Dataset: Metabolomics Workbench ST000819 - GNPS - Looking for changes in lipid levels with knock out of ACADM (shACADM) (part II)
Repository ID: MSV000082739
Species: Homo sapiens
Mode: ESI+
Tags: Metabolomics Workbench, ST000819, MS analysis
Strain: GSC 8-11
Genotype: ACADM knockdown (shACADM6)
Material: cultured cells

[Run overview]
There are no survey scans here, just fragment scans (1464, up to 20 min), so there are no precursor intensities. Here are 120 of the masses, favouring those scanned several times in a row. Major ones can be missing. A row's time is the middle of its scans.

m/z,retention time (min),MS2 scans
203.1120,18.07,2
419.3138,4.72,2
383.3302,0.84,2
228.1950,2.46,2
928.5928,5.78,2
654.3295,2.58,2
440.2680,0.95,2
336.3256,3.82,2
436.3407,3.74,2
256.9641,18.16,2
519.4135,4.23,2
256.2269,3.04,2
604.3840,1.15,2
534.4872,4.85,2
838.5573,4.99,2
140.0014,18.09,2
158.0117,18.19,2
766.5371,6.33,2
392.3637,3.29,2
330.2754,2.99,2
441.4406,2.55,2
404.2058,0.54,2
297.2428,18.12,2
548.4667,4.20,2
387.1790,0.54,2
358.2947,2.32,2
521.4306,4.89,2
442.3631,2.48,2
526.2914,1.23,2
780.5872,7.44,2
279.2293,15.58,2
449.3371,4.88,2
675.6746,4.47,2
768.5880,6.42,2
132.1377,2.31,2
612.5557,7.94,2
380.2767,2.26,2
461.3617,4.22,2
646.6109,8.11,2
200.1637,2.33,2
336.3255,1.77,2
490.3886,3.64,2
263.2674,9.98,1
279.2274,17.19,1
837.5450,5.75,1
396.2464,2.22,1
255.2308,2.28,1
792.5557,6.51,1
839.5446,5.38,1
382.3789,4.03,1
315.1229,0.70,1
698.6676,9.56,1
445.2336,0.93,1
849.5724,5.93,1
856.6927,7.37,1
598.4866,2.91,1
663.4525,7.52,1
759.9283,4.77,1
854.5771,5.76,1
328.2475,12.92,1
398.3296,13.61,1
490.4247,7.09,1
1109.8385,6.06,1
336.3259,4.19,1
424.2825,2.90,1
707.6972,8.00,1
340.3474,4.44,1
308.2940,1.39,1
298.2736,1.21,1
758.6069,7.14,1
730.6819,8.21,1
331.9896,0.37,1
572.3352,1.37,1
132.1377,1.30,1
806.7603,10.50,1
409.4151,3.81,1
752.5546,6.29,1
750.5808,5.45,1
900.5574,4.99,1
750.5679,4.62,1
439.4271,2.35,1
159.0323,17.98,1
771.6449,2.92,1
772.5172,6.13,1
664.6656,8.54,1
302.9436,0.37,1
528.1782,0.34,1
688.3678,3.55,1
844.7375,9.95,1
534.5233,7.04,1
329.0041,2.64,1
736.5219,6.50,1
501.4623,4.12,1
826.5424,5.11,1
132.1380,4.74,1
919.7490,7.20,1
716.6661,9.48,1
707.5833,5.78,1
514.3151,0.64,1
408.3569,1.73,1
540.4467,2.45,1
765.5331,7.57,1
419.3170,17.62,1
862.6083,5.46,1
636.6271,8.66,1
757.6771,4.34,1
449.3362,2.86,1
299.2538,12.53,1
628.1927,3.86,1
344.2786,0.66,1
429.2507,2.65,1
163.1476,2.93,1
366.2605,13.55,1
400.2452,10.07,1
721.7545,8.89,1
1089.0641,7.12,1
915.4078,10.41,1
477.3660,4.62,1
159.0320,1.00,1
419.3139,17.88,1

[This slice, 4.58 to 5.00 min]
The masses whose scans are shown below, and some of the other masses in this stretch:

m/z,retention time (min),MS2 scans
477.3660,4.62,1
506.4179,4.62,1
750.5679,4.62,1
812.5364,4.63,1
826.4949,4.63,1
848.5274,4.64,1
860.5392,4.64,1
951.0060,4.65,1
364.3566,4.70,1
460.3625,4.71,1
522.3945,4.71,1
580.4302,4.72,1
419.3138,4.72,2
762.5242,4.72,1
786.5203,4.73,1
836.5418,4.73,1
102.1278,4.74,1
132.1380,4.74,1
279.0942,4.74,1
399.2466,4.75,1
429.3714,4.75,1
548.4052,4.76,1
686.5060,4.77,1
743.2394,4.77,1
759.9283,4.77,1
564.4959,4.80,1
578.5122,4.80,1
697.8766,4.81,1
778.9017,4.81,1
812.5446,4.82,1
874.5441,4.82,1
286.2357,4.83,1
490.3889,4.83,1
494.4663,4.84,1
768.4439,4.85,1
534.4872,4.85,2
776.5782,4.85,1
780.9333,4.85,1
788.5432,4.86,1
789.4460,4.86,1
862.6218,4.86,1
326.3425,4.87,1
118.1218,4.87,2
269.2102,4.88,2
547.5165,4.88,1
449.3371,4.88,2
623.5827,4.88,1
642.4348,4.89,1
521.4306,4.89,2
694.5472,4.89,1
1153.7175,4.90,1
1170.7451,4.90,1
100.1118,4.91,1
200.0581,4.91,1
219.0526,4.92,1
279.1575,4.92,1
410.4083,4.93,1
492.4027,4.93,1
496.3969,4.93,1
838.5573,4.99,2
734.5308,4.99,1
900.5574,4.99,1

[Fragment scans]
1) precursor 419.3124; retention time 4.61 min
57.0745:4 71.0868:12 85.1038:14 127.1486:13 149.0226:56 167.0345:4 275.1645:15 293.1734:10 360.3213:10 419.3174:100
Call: Likely Diisononyl phthalate, CC(C)CCCCCCOC(=O)c1ccccc1C(=O)OCCCCCCC(C)C or a close isomer (C26H42O4, [M+H]+). (p = 0.88). Likely class: Benzene and substituted derivatives.
Peaks: 419.3174: C26H43O4+ (precursor); 293.1734: C17H25O4+; 275.1645: C17H23O3+; 167.0345: C8H7O4+; 149.0226: C8H5O3+; 127.1486: C9H19+
Candidates for C26H42O4 [M+H]+, with the chance of each: Diisononyl phthalate, CC(C)CCCCCCOC(=O)c1ccccc1C(=O)OCCCCCCC(C)C 38%; Bis(3,5,5-trimethylhexyl) phthalate, CC(CCOC(=O)c1ccccc1C(=O)OCCC(C)CC(C)(C)C)CC(C)(C)C 8%; other 54%

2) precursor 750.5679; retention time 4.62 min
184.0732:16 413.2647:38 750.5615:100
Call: Best ion formula, uncertain: C40H81NO9P+. (p = 0.51). Likely class: Glycerophospholipids.
Peaks: 750.5615: C40H81NO9P+ (precursor); 413.2647: C19H42O7P+; 184.0732: C5H15NO4P+

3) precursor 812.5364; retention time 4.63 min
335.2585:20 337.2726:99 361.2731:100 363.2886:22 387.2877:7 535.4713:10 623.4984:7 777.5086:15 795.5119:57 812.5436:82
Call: Best ion formula, uncertain: C44H79NO10P+.
Peaks: 812.5436: C44H79NO10P+ (precursor); 795.5119: C44H76O10P+ (NH3 lost); 777.5086: C44H74O9P+ (H2O + NH3 lost); 535.4713: C34H63O4+; 387.2877: C25H39O3+; 363.2886: C23H39O3+; 361.2731: C23H37O3+; 337.2726: C21H37O3+; 335.2585: C21H35O3+

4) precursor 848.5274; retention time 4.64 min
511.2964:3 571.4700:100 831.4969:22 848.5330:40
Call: phosphatidylinositol; PI 34:4; C43H75O13P; [M+NH4]+. Only the total of carbons and double bonds is known.
Peaks: 848.5330: C43H79NO13P+ (precursor); 831.4969: C43H76O13P+ (NH3 lost); 571.4700: C37H63O4+

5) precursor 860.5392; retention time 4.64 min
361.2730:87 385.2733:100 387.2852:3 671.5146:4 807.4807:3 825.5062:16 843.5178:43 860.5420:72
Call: Best ion formula, uncertain: C48H79NO10P+.
Peaks: 860.5420: C48H79NO10P+ (precursor); 843.5178: C48H76O10P+ (NH3 lost); 825.5062: C48H74O9P+ (H2O + NH3 lost); 361.2730: C23H37O3+

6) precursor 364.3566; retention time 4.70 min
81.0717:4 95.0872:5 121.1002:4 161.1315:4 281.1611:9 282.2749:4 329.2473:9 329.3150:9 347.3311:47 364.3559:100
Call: Best ion formula, uncertain: C24H46NO+. (p = 0.80).
Peaks: 364.3559: C24H46NO+ (precursor); 347.3311: C24H43O+ (NH3 lost); 161.1315: C12H17+; 121.1002: C9H13+

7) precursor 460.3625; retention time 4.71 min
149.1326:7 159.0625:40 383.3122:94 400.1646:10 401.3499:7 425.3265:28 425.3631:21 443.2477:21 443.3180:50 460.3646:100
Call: Best ion formula, uncertain: C25H50NO6+.

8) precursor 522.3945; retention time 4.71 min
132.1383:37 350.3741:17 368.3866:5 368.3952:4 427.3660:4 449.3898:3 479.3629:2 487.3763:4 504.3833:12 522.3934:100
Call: Losses from the precursor: H2O to 504.3833. By mass alone: 132.1383 C7H18NO+.

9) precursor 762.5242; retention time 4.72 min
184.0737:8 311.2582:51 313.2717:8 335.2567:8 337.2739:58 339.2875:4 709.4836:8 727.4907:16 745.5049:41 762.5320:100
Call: Best ion formula, uncertain: C40H77NO10P+.
Peaks: 762.5320: C40H77NO10P+ (precursor); 745.5049: C40H74O10P+ (NH3 lost); 727.4907: C40H72O9P+ (H2O + NH3 lost); 709.4836: C40H70O8P+ (2 H2O + NH3 lost); 339.2875: C21H39O3+; 337.2739: C21H37O3+; 335.2567: C21H35O3+; 313.2717: C19H37O3+; 311.2582: C19H35O3+; 184.0737: C5H15NO4P+

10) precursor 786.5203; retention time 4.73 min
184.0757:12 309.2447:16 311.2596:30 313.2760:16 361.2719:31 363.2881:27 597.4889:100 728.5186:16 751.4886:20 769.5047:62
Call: Best ion formula, uncertain: C42H77NO10P+. This scan alone may not settle the call. (p = 0.64).
Peaks: 769.5047: C42H74O10P+ (NH3 lost); 751.4886: C42H72O9P+ (H2O + NH3 lost); 728.5186: C40H75NO8P+ (C2H2O2 lost); 597.4889: C39H65O4+; 363.2881: C23H39O3+; 361.2719: C23H37O3+; 313.2760: C22H35N+•; 309.2447: C22H31N+•; 184.0757: C12H10NO+

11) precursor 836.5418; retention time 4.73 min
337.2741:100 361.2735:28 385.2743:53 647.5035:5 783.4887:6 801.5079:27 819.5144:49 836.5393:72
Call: Likely formula C46H75O10P ([M+NH4]+, ion C46H79NO10P+). (p = 0.99). Likely class: Glycerophospholipids.
Peaks: 836.5393: C46H79NO10P+ (precursor); 819.5144: C46H76O10P+ (NH3 lost); 801.5079: C46H74O9P+ (H2O + NH3 lost); 385.2743: C25H37O3+; 361.2735: C23H37O3+; 337.2741: C21H37O3+

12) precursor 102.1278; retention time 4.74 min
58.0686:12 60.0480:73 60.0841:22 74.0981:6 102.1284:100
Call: Best ion formula, uncertain: C6H16N+.

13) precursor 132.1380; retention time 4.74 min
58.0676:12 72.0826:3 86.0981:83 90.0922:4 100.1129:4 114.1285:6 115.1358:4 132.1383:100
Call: Composition C7H18NO+; not identified further. This scan alone may not settle the call.

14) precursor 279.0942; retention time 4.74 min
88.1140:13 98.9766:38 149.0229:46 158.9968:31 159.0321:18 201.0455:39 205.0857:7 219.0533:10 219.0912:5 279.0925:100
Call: Composition C18H16OP+; not identified further. Some main peaks are unassigned, so the spectrum may be mixed.

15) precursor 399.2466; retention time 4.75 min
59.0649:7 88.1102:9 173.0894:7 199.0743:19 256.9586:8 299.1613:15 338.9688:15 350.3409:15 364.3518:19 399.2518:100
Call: Best ion formula, uncertain: C18H40O7P+. This scan alone may not settle the call.

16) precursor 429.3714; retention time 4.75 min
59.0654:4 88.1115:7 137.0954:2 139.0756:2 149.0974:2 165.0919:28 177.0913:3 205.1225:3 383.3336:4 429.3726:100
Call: Best ion formula, uncertain: C29H49O2+. (p = 0.60).
Peaks: 429.3726: C29H49O2+ (precursor); 205.1225: C13H17O2+; 177.0913: C11H13O2+; 165.0919: C10H13O2+; 139.0756: C8H11O2+; 137.0954: C9H13O+
Candidates for C29H48O2 [M+H]+, with the chance of each: Cc1c(C)c2c(c(C)c1O)CCC(C)(C=CCC(C)CCCC(C)CCCC(C)C)O2 26%; C=C(C)C(CCC(C)CCCC(C)C)CCC1(C)CCc2c(C)c(O)c(C)c(C)c2O1 3%; Cc1c(C)c2c(c(C)c1O)CCC(C)(CCCC(C)CCCC(C)CCC1CC1C)O2 3%; other 68%

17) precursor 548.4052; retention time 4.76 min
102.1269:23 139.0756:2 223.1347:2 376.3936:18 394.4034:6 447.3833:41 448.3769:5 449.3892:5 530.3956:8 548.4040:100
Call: Losses from the precursor: H2O to 530.3956. By mass alone: 102.1269 C6H16N+.

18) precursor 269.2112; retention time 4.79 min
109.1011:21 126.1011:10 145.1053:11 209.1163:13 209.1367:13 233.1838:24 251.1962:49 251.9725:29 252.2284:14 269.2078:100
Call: By mass alone: 109.1011 C8H13+.

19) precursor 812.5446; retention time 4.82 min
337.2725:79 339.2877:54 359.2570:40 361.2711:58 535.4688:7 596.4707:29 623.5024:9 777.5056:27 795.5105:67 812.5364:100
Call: Best ion formula, uncertain: C44H79NO10P+.
Peaks: 812.5364: C44H79NO10P+ (precursor); 795.5105: C44H76O10P+ (NH3 lost); 777.5056: C44H74O9P+ (H2O + NH3 lost); 535.4688: C34H63O4+; 361.2711: C23H37O3+; 359.2570: C23H35O3+; 339.2877: C21H39O3+; 337.2725: C21H37O3+

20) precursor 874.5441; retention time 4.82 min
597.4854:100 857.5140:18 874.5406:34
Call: Level 3: PI 36:5 | C45H77O13P | [M+NH4]+. Sum composition; the individual chains are not resolved.
Peaks: 874.5406: C45H81NO13P+ (precursor); 857.5140: C45H78O13P+ (NH3 lost)

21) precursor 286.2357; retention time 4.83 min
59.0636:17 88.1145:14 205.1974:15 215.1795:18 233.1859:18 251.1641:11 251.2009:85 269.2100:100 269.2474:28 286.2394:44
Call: Losses from the precursor: NH3 to 269.2100. Candidate ion formulas, none certain: C16H32NO3+, score 0.77. If right, neutral C16H31NO3, [M+H]+. Assuming C16H32NO3+: assigned product ions: 269.2100 C16H29O3+, 251.2009 C16H27O2+, 215.1795 C16H23+.

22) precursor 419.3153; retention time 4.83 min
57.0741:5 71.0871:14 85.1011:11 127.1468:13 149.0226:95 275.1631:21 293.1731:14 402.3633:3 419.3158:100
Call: Likely Diisononyl phthalate, CC(C)CCCCCCOC(=O)c1ccccc1C(=O)OCCCCCCC(C)C or a close isomer (C26H42O4, [M+H]+). (p = 0.88). Likely class: Benzene and substituted derivatives.
Peaks: 419.3158: C26H43O4+ (precursor); 293.1731: C17H25O4+; 275.1631: C17H23O3+; 149.0226: C8H5O3+; 85.1011: C6H13+
Candidates for C26H42O4 [M+H]+, with the chance of each: Diisononyl phthalate, CC(C)CCCCCCOC(=O)c1ccccc1C(=O)OCCCCCCC(C)C 38%; Bis(3,5,5-trimethylhexyl) phthalate, CC(CCOC(=O)c1ccccc1C(=O)OCCC(C)CC(C)(C)C)CC(C)(C)C 8%; other 54%

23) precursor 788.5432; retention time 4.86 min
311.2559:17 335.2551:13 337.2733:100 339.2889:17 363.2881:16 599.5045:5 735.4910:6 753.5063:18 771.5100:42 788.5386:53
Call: Likely formula C42H75O10P ([M+NH4]+, ion C42H79NO10P+). (p = 0.97). Likely class: Glycerophospholipids.
Peaks: 788.5386: C42H79NO10P+ (precursor); 753.5063: C42H74O9P+ (H2O + NH3 lost); 735.4910: C42H72O8P+ (2 H2O + NH3 lost); 599.5045: C39H67O4+; 363.2881: C23H39O3+; 339.2889: C21H39O3+; 337.2733: C21H37O3+; 311.2559: C19H35O3+

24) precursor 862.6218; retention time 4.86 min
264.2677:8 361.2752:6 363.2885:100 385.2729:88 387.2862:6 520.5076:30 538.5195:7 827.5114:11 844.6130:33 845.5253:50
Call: Lipid Hex2Cer 34:1;O2 (C46H87NO13, [M+H]+); chains and positions are not fixed. (p = 0.92).
Peaks: 844.6130: C46H86NO12+ (H2O lost); 538.5195: C34H68NO3+; 520.5076: C34H66NO2+; 387.2862: C25H39O3+; 385.2729: C25H37O3+; 363.2885: C23H39O3+; 361.2752: C23H37O3+; 264.2677: C18H34N+

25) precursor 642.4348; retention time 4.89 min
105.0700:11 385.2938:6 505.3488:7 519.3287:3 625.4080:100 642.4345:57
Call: Best ion formula, uncertain: C38H60NO7+. (p = 0.51).
Peaks: 642.4345: C38H60NO7+ (precursor); 625.4080: C38H57O7+ (NH3 lost); 505.3488: C30H49O6+; 385.2938: C22H41O5+; 105.0700: C8H9+
Candidates for C38H56O7 [M+NH4]+, with the chance of each: CCCCCCCCCCCCCCCC(=O)OCC(O)C1OC(c2ccc(C)cc2)OC2COC(c3ccc(C)cc3)OC21 (in silico) 10%; other 90%

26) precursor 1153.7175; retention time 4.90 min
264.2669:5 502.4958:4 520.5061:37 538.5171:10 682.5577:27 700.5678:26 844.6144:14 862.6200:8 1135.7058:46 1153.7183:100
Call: [M+H]+ of C57H104N2O21; a weak lead is GM3 d18:1/16:0, CCCCCCCCCCCCCC=CC(O)C(COC1OC(CO)C(OC2OC(CO)C(O)C(OC3(C(=O)O)CC(O)C(NC(C)=O)C(C(O)C(O)CO)O3)C2O)C(O)C1O)NC(=O)CCCCCCCCCCCCCCC or something close to it. (p = 0.52). Likely class: Sphingolipids.
Peaks: 1153.7183: C57H105N2O21+ (precursor); 1135.7058: C57H103N2O20+ (H2O lost); 862.6200: C46H88NO13+; 844.6144: C46H86NO12+; 700.5678: C40H78NO8+; 682.5577: C40H76NO7+; 502.4958: C34H64NO+; 264.2669: C18H34N+

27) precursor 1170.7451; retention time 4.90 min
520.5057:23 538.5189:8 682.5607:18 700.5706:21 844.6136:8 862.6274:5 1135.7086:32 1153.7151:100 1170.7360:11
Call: Elutes with scan 26, and together they fit one molecule, C57H104N2O21, as [M+H]+ there and [M+NH4]+ here. That would make the ion C57H108N3O21+.
Peaks: 1170.7360: C57H108N3O21+ (precursor); 1153.7151: C57H105N2O21+ (NH3 lost); 1135.7086: C57H103N2O20+ (H2O + NH3 lost); 862.6274: C46H88NO13+; 700.5706: C40H78NO8+
Candidates for C57H104N2O21 [M+NH4]+, with the chance of each: GM3 d18:1/16:0, CCCCCCCCCCCCCC=CC(O)C(COC1OC(CO)C(OC2OC(CO)C(O)C(OC3(C(=O)O)CC(O)C(NC(C)=O)C(C(O)C(O)CO)O3)C2O)C(O)C1O)NC(=O)CCCCCCCCCCCCCCC 43%; other 57%

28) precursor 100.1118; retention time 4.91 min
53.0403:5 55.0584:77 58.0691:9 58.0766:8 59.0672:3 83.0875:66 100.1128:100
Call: Best ion formula, uncertain: C6H14N+. The call may need more than this one scan.

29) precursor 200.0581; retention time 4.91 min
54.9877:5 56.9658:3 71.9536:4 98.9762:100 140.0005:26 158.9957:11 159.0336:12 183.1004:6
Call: Probably not a sample metabolite as such: calcium adduct ion, CaC7H14NO3+. (p = 0.58)

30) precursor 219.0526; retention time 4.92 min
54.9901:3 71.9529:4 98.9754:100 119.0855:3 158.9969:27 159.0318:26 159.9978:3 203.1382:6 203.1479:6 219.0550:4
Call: Likely metal adduct ion. (p = 0.60)

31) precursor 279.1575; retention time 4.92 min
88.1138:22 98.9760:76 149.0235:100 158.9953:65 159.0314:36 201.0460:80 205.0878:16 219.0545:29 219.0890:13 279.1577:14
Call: Probably not a sample metabolite as such: calcium adduct ion, CaC10H27N2O4+. (p = 0.73)

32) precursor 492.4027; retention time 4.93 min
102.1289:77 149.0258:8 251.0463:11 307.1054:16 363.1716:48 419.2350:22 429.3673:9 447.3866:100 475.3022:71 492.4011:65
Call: Best ion formula, uncertain: C30H54NO4+. The call may need more than this one scan.

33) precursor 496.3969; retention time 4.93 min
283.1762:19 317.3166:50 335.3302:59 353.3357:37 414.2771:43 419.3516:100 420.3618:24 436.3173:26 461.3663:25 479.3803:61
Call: Best ion formula, uncertain: C29H54NO5+. This scan alone may not settle the call.

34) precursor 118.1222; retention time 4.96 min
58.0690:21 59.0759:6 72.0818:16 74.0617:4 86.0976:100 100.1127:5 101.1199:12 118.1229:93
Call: Best ion formula, uncertain: C6H16NO+. The call may need more than this one scan.

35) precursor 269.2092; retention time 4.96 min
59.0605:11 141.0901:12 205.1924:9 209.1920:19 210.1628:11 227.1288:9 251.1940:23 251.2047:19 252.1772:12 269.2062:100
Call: Losses from the precursor: CH2O2 + H2O to 205.1924. By mass alone: 59.0605 C2H7N2+.

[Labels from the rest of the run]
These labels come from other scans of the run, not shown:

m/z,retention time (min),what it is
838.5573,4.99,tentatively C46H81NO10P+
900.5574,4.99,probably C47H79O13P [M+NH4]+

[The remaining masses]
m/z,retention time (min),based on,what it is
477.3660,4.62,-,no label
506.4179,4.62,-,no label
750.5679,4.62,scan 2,tentatively C40H81NO9P+
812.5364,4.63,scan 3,tentatively C44H79NO10P+
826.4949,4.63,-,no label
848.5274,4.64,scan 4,"PI 34:4, C43H75O13P [M+NH4]+"
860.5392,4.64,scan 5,tentatively C48H79NO10P+
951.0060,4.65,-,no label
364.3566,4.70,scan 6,tentatively C24H46NO+
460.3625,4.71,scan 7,tentatively C25H50NO6+
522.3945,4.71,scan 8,no label
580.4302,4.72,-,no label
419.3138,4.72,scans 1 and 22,"likely Diisononyl phthalate or an isomer, C26H42O4 [M+H]+, usually a lab contaminant"
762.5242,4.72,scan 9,tentatively C40H77NO10P+
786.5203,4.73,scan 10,tentatively C42H77NO10P+
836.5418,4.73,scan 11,probably C46H75O10P [M+NH4]+
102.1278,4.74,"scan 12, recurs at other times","tentatively C6H16N+ (perhaps background, or a peak's tail)"
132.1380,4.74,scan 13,probably C7H18NO+
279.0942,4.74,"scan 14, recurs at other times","probably C18H16OP+ (the spectrum may be mixed) (perhaps background, or a peak's tail)"
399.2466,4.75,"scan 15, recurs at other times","tentatively C18H40O7P+ (perhaps background, or a peak's tail)"
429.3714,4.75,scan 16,tentatively C29H49O2+
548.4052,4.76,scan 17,no label
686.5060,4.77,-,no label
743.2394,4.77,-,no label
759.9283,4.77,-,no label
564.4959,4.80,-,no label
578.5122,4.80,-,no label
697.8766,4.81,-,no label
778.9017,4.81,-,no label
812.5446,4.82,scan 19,tentatively C44H79NO10P+
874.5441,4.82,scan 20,"PI 36:5, C45H77O13P [M+NH4]+"
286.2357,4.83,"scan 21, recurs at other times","no label (perhaps background, or a peak's tail)"
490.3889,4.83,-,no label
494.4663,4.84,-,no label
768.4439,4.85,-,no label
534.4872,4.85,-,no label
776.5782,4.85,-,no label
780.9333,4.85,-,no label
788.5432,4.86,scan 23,probably C42H75O10P [M+NH4]+
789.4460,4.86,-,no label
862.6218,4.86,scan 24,"Hex2Cer 34:1;O2, C46H87NO13 [M+H]+"
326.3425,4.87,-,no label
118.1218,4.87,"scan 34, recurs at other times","tentatively C6H16NO+ (perhaps background, or a peak's tail)"
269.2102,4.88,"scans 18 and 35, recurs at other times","no label (perhaps background, or a peak's tail)"
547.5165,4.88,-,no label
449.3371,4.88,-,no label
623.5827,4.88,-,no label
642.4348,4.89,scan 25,tentatively C38H60NO7+
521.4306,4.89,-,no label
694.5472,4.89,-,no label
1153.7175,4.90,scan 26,"tentatively GM3 d18:1/16:0 or an isomer, C57H104N2O21 [M+H]+"
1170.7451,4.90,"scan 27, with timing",probably [M+NH4]+ of the molecule that gives 1153.7175 (tentatively GM3 d18:1/16:0 or an isomer)
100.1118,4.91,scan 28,tentatively C6H14N+
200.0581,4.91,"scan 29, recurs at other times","probably a calcium adduct ion (perhaps background, or a peak's tail)"
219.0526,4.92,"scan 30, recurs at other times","probably a metal adduct ion (perhaps background, or a peak's tail)"
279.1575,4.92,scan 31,probably a calcium adduct ion
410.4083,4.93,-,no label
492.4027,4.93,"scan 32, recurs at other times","tentatively C30H54NO4+ (perhaps background, or a peak's tail)"
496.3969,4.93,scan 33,tentatively C29H54NO5+
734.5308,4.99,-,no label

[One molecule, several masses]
- At 4.90 min, 2 masses probably come from one molecule, tentatively GM3 d18:1/16:0 or an isomer (C57H104N2O21): 1153.7175 [M+H]+ and 1170.7451 [M+NH4]+.